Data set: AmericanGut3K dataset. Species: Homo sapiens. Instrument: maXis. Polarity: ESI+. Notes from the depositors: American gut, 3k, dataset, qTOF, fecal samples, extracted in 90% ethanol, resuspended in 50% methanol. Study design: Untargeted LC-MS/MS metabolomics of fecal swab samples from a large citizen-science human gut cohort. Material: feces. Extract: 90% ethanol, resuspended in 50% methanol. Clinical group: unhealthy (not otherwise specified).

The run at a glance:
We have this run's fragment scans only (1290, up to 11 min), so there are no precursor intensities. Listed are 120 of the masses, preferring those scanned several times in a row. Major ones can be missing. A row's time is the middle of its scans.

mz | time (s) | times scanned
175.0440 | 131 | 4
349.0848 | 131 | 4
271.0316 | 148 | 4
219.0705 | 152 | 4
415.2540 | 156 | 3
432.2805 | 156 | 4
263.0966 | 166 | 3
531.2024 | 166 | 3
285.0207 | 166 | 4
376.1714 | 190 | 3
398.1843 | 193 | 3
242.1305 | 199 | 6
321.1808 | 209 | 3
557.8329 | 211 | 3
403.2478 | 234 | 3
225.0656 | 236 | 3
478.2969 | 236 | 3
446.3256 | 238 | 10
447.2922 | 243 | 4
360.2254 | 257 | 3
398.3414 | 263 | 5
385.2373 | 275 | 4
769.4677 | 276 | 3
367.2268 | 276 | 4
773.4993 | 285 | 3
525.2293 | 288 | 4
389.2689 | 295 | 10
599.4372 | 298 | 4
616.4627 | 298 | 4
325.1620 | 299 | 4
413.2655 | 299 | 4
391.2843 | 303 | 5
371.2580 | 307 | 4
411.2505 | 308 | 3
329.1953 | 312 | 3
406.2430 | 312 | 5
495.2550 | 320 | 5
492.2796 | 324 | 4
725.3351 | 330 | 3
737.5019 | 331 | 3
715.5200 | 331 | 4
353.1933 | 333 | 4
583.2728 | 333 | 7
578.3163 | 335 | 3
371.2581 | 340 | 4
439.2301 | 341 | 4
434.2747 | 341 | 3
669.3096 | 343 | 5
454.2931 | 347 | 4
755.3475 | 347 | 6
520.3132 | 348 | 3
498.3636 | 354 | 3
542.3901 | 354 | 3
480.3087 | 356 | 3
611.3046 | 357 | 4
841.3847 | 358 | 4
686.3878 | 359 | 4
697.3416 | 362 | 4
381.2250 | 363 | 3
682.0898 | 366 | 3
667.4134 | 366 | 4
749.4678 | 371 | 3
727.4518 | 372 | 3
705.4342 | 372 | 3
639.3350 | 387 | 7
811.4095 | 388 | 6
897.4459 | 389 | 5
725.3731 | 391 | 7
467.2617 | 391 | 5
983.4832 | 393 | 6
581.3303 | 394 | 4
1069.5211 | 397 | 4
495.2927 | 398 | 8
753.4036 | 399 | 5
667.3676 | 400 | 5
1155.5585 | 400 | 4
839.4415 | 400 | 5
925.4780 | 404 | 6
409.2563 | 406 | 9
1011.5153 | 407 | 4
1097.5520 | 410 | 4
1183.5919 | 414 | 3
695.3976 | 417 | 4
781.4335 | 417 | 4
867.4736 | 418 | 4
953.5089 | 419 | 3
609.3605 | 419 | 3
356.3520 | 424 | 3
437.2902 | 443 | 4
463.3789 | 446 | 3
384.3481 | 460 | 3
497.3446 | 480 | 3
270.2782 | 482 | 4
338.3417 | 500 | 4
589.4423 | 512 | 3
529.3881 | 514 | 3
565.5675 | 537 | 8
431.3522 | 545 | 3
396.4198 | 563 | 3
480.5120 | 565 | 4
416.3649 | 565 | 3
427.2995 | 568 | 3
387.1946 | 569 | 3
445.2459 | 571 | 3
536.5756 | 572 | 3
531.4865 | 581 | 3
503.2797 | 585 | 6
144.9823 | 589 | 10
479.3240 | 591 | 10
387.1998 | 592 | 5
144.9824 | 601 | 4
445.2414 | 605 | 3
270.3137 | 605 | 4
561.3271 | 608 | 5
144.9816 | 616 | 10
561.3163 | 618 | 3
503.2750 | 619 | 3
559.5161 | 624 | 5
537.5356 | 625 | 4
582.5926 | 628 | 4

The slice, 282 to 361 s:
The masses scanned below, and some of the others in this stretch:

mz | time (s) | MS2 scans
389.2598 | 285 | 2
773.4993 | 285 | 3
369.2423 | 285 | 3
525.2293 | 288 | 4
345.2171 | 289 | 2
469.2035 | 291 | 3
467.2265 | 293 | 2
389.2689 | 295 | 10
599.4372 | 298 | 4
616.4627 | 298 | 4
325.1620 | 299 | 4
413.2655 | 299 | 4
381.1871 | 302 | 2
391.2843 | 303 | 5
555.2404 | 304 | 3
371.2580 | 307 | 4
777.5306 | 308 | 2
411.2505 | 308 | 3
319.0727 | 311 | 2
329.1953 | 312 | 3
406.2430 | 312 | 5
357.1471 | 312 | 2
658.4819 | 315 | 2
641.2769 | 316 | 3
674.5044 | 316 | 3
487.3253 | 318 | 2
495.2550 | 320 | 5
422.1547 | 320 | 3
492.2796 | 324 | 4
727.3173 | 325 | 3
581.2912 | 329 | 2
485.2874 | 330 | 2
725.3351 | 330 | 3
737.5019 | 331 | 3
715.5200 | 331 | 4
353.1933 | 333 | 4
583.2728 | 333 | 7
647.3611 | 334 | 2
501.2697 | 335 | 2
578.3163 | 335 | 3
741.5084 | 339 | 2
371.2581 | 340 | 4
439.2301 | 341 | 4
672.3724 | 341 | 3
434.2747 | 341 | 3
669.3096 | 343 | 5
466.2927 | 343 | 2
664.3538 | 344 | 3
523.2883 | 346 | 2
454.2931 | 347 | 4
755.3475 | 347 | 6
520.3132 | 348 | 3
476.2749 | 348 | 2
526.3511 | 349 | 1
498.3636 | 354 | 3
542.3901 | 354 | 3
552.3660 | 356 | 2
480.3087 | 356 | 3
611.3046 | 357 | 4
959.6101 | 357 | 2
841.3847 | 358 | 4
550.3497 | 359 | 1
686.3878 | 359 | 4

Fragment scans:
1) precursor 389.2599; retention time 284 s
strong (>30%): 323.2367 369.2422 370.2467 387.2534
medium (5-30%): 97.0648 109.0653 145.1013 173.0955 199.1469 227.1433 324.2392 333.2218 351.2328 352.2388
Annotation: By mass alone: 145.1013 C11H13+, 109.0653 C7H9O+.

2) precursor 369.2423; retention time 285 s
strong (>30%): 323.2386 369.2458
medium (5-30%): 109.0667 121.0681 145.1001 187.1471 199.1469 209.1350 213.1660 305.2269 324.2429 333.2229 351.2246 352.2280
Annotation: Neutral losses: CH2O2 + H2O to 305.2269. By mass alone: 145.1001 C11H13+.

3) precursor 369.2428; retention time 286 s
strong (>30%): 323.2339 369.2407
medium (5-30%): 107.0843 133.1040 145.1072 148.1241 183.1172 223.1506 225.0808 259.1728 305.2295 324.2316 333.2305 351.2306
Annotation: Tentative composition C24H33O3+.

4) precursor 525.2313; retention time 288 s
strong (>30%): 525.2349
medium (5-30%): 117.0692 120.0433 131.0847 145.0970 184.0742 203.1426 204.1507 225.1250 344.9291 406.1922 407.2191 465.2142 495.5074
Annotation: By mass alone: 131.0847 C10H11+, 117.0692 C9H9+.

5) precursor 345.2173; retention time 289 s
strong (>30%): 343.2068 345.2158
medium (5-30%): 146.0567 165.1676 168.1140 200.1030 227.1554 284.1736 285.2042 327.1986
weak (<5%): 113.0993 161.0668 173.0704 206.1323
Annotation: Tentative composition C20H29N2O3+. A better scan would help confirm this. Some main peaks are unassigned, so the spectrum may be mixed.

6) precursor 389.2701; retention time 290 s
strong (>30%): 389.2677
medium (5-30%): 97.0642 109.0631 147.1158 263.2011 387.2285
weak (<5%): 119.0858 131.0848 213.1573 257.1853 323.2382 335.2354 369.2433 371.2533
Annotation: Ion formula C24H37O4+; adduct and structure open. A better scan would help confirm this.

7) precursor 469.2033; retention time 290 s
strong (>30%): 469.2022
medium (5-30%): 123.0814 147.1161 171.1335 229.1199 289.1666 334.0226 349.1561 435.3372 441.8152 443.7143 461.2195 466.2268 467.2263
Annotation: Tentative composition C21H34NaO10+. A better scan would help confirm this.

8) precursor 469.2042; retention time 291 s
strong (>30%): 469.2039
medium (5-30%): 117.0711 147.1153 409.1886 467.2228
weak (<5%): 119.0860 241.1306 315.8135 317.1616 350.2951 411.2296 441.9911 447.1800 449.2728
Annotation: Tentative composition C21H34NaO10+. A better scan would help confirm this.

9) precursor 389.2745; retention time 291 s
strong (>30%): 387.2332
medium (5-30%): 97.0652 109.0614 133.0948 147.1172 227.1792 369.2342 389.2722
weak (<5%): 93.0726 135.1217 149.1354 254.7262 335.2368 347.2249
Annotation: By mass alone: 147.1172 C11H15+, 97.0652 C6H9O+.

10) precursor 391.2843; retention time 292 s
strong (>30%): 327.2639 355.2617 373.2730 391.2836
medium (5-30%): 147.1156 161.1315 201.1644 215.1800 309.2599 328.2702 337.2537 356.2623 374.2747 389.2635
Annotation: Ion formula C24H39O4+; adduct and structure open. Confidence 1.00.
Assigned peaks:
- 391.2836 C24H39O4+ precursor
- 373.2730 C24H37O3+ (loss of H2O)
- 355.2617 C24H35O2+ (loss of 2 H2O)
- 337.2537 C24H33O+ (loss of 3 H2O)
- 215.1800 C16H23+
- 201.1644 C15H21+
- 161.1315 C12H17+
- 147.1156 C11H15+
Structure candidates, most likely first:
- 3beta-Hydroxy-11-oxo-5beta-cholan-24-oic Acid, CC(CCC(=O)O)C1CCC2C3CCC4CC(O)CCC4(C)C3C(=O)CC12C as [M+H]+, p=0.06
- cholic acid, CC(CCC(=O)O)C1CCC2C3C(O)CC4CC(O)CCC4(C)C3CC(O)C12C as [M+H-H2O]+, p=0.04
- 3a,7k-chenodeoxy-cholic-acid, CC(CCC(=O)O)C1CCC2C3C(=O)CC4CC(O)CCC4(C)C3CCC12C as [M+H]+, p=0.04
- none of these, p=0.86

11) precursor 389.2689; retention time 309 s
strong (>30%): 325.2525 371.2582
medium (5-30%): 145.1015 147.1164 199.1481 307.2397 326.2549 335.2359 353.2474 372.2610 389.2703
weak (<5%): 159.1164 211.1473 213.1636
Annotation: Ion formula C24H37O4+; adduct and structure open. Confidence 1.00.
Assigned peaks:
- 389.2703 C24H37O4+ precursor
- 371.2582 C24H35O3+ (loss of H2O)
- 353.2474 C24H33O2+ (loss of 2 H2O)
- 335.2359 C24H31O+ (loss of 3 H2O)
- 325.2525 C23H33O+ (loss of CH2O2 + H2O)
- 307.2397 C23H31+
- 213.1636 C16H21+
- 199.1481 C15H19+
- 159.1164 C12H15+
- 147.1164 C11H15+
- 145.1015 C11H13+

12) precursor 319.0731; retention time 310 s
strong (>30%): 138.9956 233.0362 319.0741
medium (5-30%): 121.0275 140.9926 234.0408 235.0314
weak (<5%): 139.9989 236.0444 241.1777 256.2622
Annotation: [M+H]+, C17H15ClO4, CC(C)(Oc1ccc(C(=O)c2ccc(Cl)cc2)cc1)C(=O)O, Fenofibric acid [level 2].
Assigned peaks:
- 319.0741 C17H16ClO4+ precursor
- 235.0314 C16H8Cl+
- 233.0362 C13H10ClO2+ (piece *Oc1ccc(C(=O)c2ccc(Cl)cc2)cc1)
- 121.0275 C7H5O2+

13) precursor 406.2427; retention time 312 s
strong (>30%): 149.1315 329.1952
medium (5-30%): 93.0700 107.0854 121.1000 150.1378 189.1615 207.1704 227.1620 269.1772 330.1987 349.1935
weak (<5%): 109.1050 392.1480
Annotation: Likely formula C19H32O8 ([M+NH4]+, ion C19H36NO8+). Confidence 0.95.
Assigned peaks:
- 329.1952 C17H29O6+ (loss of C2H7NO2)
- 269.1772 C18H23NO+•
- 149.1315 C11H17+
- 121.1000 C9H13+
- 107.0854 C8H11+
- 93.0700 C7H9+

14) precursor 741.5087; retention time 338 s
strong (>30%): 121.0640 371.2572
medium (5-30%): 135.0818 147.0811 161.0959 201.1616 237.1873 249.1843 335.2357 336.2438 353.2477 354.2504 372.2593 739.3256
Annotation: Ion formula C48H69O6+; adduct and structure open. Confidence 0.99.
Assigned peaks:
- 371.2572 C24H35O3+
- 353.2477 C24H33O2+
- 335.2357 C24H31O+
- 249.1843 C16H25O2+
- 161.0959 C11H13O+
- 147.0811 C10H11O+
- 121.0640 C8H9O+

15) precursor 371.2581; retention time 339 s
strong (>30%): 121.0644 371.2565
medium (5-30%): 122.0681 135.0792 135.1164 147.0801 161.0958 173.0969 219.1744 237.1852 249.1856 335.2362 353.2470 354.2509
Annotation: Ion formula C24H35O3+; adduct and structure open. Confidence 1.00.
Assigned peaks:
- 371.2565 C24H35O3+ precursor
- 353.2470 C24H33O2+ (loss of H2O)
- 335.2362 C24H31O+ (loss of 2 H2O)
- 249.1856 C16H25O2+
- 237.1852 C15H25O2+
- 219.1744 C15H23O+
- 161.0958 C11H13O+
- 147.0801 C10H11O+
- 135.1164 C10H15+
- 135.0792 C9H11O+
- 121.0644 C8H9O+

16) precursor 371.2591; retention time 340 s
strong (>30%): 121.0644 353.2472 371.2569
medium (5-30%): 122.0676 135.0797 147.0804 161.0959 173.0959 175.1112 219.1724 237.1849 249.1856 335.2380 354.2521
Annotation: Ion formula C24H35O3+; adduct and structure open. Confidence 1.00.
Assigned peaks:
- 371.2569 C24H35O3+ precursor
- 353.2472 C24H33O2+ (loss of H2O)
- 335.2380 C24H31O+ (loss of 2 H2O)
- 249.1856 C16H25O2+
- 237.1849 C15H25O2+
- 175.1112 C12H15O+
- 173.0959 C12H13O+
- 161.0959 C11H13O+
- 147.0804 C10H11O+
- 135.0797 C9H11O+
- 121.0644 C8H9O+

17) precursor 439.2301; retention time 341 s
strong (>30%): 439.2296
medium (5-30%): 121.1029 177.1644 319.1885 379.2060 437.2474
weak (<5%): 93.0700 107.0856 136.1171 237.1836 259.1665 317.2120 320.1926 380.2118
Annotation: Likely formula C21H36O8 ([M+Na]+, ion C21H36NaO8+). Confidence 0.94.
Assigned peaks:
- 439.2296 C21H36NaO8+ precursor
- 379.2060 C19H32NaO6+ (loss of C2H4O2)
- 317.2120 C20H29O3+
- 259.1665 C15H24NaO2+
- 237.1836 C15H25O2+
- 177.1644 C13H21+
- 107.0856 C8H11+
- 93.0700 C7H9+

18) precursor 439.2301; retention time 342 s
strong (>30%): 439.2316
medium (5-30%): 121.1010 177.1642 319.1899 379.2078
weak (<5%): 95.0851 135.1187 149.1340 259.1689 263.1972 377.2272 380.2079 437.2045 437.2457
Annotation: Likely formula C21H36O8 ([M+Na]+, ion C21H36NaO8+). Confidence 0.93. Class: Carboxylic acids and derivatives.
Assigned peaks:
- 439.2316 C21H36NaO8+ precursor
- 379.2078 C19H32NaO6+ (loss of C2H4O2)
- 377.2272 C20H34NaO5+ (loss of CH2O3)
- 319.1899 C19H27O4+
- 263.1972 C15H28NaO2+
- 177.1642 C13H21+
- 121.1010 C9H13+
- 95.0851 C7H11+

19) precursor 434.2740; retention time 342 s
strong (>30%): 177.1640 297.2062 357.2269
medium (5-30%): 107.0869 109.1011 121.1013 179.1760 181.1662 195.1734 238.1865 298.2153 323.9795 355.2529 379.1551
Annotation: Elutes with scan 17, and together they fit one molecule, C21H36O8, as [M+Na]+ there and [M+NH4]+ here. That would make the ion C21H40NO8+.
Assigned peaks:
- 357.2269 C19H33O6+ (loss of C2H7NO2)
- 298.2153 C20H28NO+
- 297.2062 C17H29O4+
- 195.1734 C13H23O+
- 177.1640 C13H21+
- 121.1013 C9H13+
- 109.1011 C8H13+
Structure candidates for C21H36O8 [M+NH4]+, most likely first:
- [7-acetyloxy-4,4-bis(3-acetyloxypropyl)heptyl] acetate, CC(=O)OCCCC(CCCOC(C)=O)(CCCOC(C)=O)CCCOC(C)=O, p=0.07
- [(2S,3S,4R)-2,3,4-triacetyloxytridecyl] acetate, CCCCCCCCCC(OC(C)=O)C(OC(C)=O)C(COC(C)=O)OC(C)=O, p=0.05
- none of these, p=0.88

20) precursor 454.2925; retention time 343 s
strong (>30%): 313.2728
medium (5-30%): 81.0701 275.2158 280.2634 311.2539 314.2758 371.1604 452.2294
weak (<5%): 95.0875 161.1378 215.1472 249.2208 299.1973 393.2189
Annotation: [M+H]+ of LPE 16:0, C21H44NO7P (rule-based lipid annotation).
Assigned peaks:
- 313.2728 C19H37O3+
- 299.1973 C13H32O5P+
- 280.2634 C18H34NO+
- 249.2208 C17H29O+
- 81.0701 C6H9+

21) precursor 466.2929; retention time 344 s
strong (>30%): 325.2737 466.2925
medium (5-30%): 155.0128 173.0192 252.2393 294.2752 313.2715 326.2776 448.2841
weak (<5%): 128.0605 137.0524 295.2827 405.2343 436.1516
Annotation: Level 3: LPE 17:1 | C22H44NO7P | [M+H]+. Double-bond position and branching are not determined.
Assigned peaks:
- 466.2925 C22H45NO7P+ precursor
- 448.2841 C22H43NO6P+ (loss of H2O)
- 325.2737 C20H37O3+
- 313.2715 C19H37O3+

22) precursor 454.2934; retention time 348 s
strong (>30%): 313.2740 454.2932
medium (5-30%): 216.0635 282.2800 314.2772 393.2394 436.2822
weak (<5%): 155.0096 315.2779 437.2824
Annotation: Fragments are those of a lysophosphatidylethanolamine. Mass fits LPE 16:0, C21H44NO7P, as [M+H]+.
Assigned peaks:
- 454.2932 C21H45NO7P+ precursor
- 436.2822 C21H43NO6P+ (loss of H2O)
- 393.2394 C19H38O6P+ (loss of C2H7NO)
- 313.2740 C19H37O3+
- 282.2800 C18H36NO+
- 216.0635 C5H15NO6P+

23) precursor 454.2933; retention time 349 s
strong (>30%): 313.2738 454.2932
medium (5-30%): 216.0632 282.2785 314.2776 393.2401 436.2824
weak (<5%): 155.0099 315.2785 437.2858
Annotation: LPE 16:0, C21H44NO7P, [M+H]+; lysophosphatidylethanolamine by its class-specific fragments.
Assigned peaks:
- 454.2932 C21H45NO7P+ precursor
- 436.2824 C21H43NO6P+ (loss of H2O)
- 393.2401 C19H38O6P+ (loss of C2H7NO)
- 313.2738 C19H37O3+
- 282.2785 C18H36NO+
- 216.0632 C5H15NO6P+

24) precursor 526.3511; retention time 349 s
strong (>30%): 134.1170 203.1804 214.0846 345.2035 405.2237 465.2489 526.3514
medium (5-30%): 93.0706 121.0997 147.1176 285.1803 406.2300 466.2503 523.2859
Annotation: By mass alone: 134.1170 C6H16NO2+, 93.0706 C7H9+.

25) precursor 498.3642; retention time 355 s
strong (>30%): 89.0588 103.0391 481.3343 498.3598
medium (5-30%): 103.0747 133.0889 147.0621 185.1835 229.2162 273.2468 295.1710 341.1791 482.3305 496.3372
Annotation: Ion formula C24H52NO9+; adduct and structure open. Confidence 1.00.
Assigned peaks:
- 498.3598 C24H52NO9+ precursor
- 482.3305 C23H48NO9+ (loss of CH4)
- 481.3343 C24H49O9+ (loss of NH3)
- 341.1791 C14H29O9+
- 229.2162 C14H29O2+
- 103.0747 C5H11O2+
- 103.0391 C4H7O3+
- 89.0588 C4H9O2+

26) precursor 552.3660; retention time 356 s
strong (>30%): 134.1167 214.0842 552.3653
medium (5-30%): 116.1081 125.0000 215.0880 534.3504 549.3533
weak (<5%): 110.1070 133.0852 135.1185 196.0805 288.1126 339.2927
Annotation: Likely formula C27H54NO8P ([M+H]+, ion C27H55NO8P+). Confidence 0.90. Class: Glycerophospholipids.
Assigned peaks:
- 552.3653 C27H55NO8P+ precursor
- 214.0842 C6H17NO5P+
- 134.1167 C6H16NO2+
- 125.0000 C2H6O4P+

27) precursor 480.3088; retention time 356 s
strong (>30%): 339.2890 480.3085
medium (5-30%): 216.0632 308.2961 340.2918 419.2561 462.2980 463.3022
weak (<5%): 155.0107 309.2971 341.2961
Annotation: Fragments are those of a lysophosphatidylethanolamine. Mass fits LPE 18:1, C23H46NO7P, as [M+H]+.
Assigned peaks:
- 480.3085 C23H47NO7P+ precursor
- 462.2980 C23H45NO6P+ (loss of H2O)
- 419.2561 C21H40O6P+ (loss of C2H7NO)
- 339.2890 C21H39O3+
- 308.2961 C20H38NO+
- 216.0632 C5H15NO6P+

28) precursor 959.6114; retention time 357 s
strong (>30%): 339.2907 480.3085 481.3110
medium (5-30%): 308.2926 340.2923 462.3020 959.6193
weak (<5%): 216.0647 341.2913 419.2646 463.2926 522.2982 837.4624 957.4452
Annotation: Elutes with scan 27, and together they fit one molecule, C23H46NO7P, as [M+H]+ there and [2M+H]+ here. The ion is then C46H93N2O14P2+.
Assigned peaks:
- 308.2926 C20H38NO+
- 216.0647 C12H10NO3+

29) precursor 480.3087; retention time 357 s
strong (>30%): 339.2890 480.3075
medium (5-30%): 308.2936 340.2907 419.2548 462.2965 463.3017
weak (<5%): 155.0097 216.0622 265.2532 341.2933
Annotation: Fragments are those of a lysophosphatidylethanolamine. Mass fits LPE 18:1, C23H46NO7P, as [M+H]+.
Assigned peaks:
- 480.3075 C23H47NO7P+ precursor
- 462.2965 C23H45NO6P+ (loss of H2O)
- 419.2548 C21H40O6P+ (loss of C2H7NO)
- 339.2890 C21H39O3+
- 308.2936 C20H38NO+
- 216.0622 C5H15NO6P+

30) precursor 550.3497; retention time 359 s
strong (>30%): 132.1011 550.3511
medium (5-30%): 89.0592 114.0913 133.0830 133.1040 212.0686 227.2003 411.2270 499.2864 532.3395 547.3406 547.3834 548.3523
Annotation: Tentative composition C27H53NO8P+. Confidence 0.83.
Assigned peaks:
- 550.3511 C27H53NO8P+ precursor
- 532.3395 C27H51NO7P+ (loss of H2O)
- 227.2003 C14H27O2+
- 212.0686 C6H15NO5P+
- 132.1011 C6H14NO2+
- 114.0913 C6H12NO+
Structure candidates for C27H52NO8P [M+H]+, most likely first:
- CCCCCCCCC=CCCCCCCCC(=O)OCC(O)COP(=O)(O)OCCNC(=O)CCC, p=0.23
- none of these, p=0.77

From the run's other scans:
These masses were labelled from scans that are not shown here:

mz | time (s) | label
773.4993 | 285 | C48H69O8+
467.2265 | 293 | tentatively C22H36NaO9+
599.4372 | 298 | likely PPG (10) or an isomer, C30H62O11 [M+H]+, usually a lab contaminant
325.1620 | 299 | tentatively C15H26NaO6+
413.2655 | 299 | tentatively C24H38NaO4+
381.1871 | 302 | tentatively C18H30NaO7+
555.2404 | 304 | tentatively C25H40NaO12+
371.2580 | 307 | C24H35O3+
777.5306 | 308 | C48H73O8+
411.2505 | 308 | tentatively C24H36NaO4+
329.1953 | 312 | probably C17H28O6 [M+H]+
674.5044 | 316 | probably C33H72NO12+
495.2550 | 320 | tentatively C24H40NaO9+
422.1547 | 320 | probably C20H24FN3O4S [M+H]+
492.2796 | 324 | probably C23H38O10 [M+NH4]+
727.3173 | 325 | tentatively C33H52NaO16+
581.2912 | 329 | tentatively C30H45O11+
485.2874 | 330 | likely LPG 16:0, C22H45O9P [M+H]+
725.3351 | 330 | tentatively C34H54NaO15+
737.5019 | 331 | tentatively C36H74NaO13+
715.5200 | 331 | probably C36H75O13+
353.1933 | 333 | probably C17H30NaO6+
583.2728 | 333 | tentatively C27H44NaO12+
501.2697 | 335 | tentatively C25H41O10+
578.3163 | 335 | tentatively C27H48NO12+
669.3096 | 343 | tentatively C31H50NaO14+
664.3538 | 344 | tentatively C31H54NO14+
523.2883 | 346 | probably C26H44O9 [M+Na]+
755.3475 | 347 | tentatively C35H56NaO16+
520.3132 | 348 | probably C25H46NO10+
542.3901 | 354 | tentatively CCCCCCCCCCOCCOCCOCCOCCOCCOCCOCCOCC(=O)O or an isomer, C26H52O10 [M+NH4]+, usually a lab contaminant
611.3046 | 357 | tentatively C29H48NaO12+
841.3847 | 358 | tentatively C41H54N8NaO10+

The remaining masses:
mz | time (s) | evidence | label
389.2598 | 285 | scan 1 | not assigned
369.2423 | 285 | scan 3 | tentatively C24H33O3+
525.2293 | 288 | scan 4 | not assigned
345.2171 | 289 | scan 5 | tentatively C20H29N2O3+ (the spectrum may be mixed)
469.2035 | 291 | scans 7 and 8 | tentatively C21H34NaO10+
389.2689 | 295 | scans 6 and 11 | probably C24H37O4+
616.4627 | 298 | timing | probably [M+NH4]+ of the molecule that gives 599.4372 (likely PPG (10) or an isomer), usually a lab contaminant
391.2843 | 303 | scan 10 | C24H39O4+
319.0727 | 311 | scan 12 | putatively Fenofibric acid, C17H15ClO4 [M+H]+
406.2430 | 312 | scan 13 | probably C19H32O8 [M+NH4]+
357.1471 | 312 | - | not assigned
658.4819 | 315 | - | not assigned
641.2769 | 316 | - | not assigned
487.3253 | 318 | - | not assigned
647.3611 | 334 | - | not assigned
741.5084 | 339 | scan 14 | C48H69O6+
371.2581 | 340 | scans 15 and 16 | C24H35O3+
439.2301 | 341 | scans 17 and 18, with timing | probably [M+Na]+ of the molecule that gives 434.2747 (C21H36O8)
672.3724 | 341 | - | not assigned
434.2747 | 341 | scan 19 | probably C21H36O8 [M+NH4]+
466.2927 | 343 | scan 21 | LPE 17:1, C22H44NO7P [M+H]+
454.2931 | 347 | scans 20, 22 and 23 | LPE 16:0, C21H44NO7P [M+H]+
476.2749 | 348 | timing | probably [M+Na]+ of the molecule that gives 454.2931 (LPE 16:0)
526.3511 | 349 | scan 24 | not assigned
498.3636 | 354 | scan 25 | C24H52NO9+
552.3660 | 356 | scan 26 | probably C27H54NO8P [M+H]+
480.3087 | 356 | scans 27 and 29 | LPE 18:1, C23H46NO7P [M+H]+
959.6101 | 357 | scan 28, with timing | probably [2M+H]+ of the molecule that gives 480.3087 (LPE 18:1)
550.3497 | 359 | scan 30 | tentatively C27H53NO8P+
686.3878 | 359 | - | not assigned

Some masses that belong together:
- At 298 s, 2 masses probably come from one molecule, likely PPG (10) or an isomer (C30H62O11), usually a lab contaminant: 599.4372 [M+H]+ and 616.4627 [M+NH4]+.
- At 341 s, 2 masses probably come from one molecule, C21H36O8: 434.2747 [M+NH4]+ and 439.2301 [M+Na]+.
- At 347 s, 2 masses probably come from one molecule, LPE 16:0 (C21H44NO7P): 454.2931 [M+H]+ and 476.2749 [M+Na]+.
- At 356 s, 2 masses probably come from one molecule, LPE 18:1 (C23H46NO7P): 480.3087 [M+H]+ and 959.6101 [2M+H]+.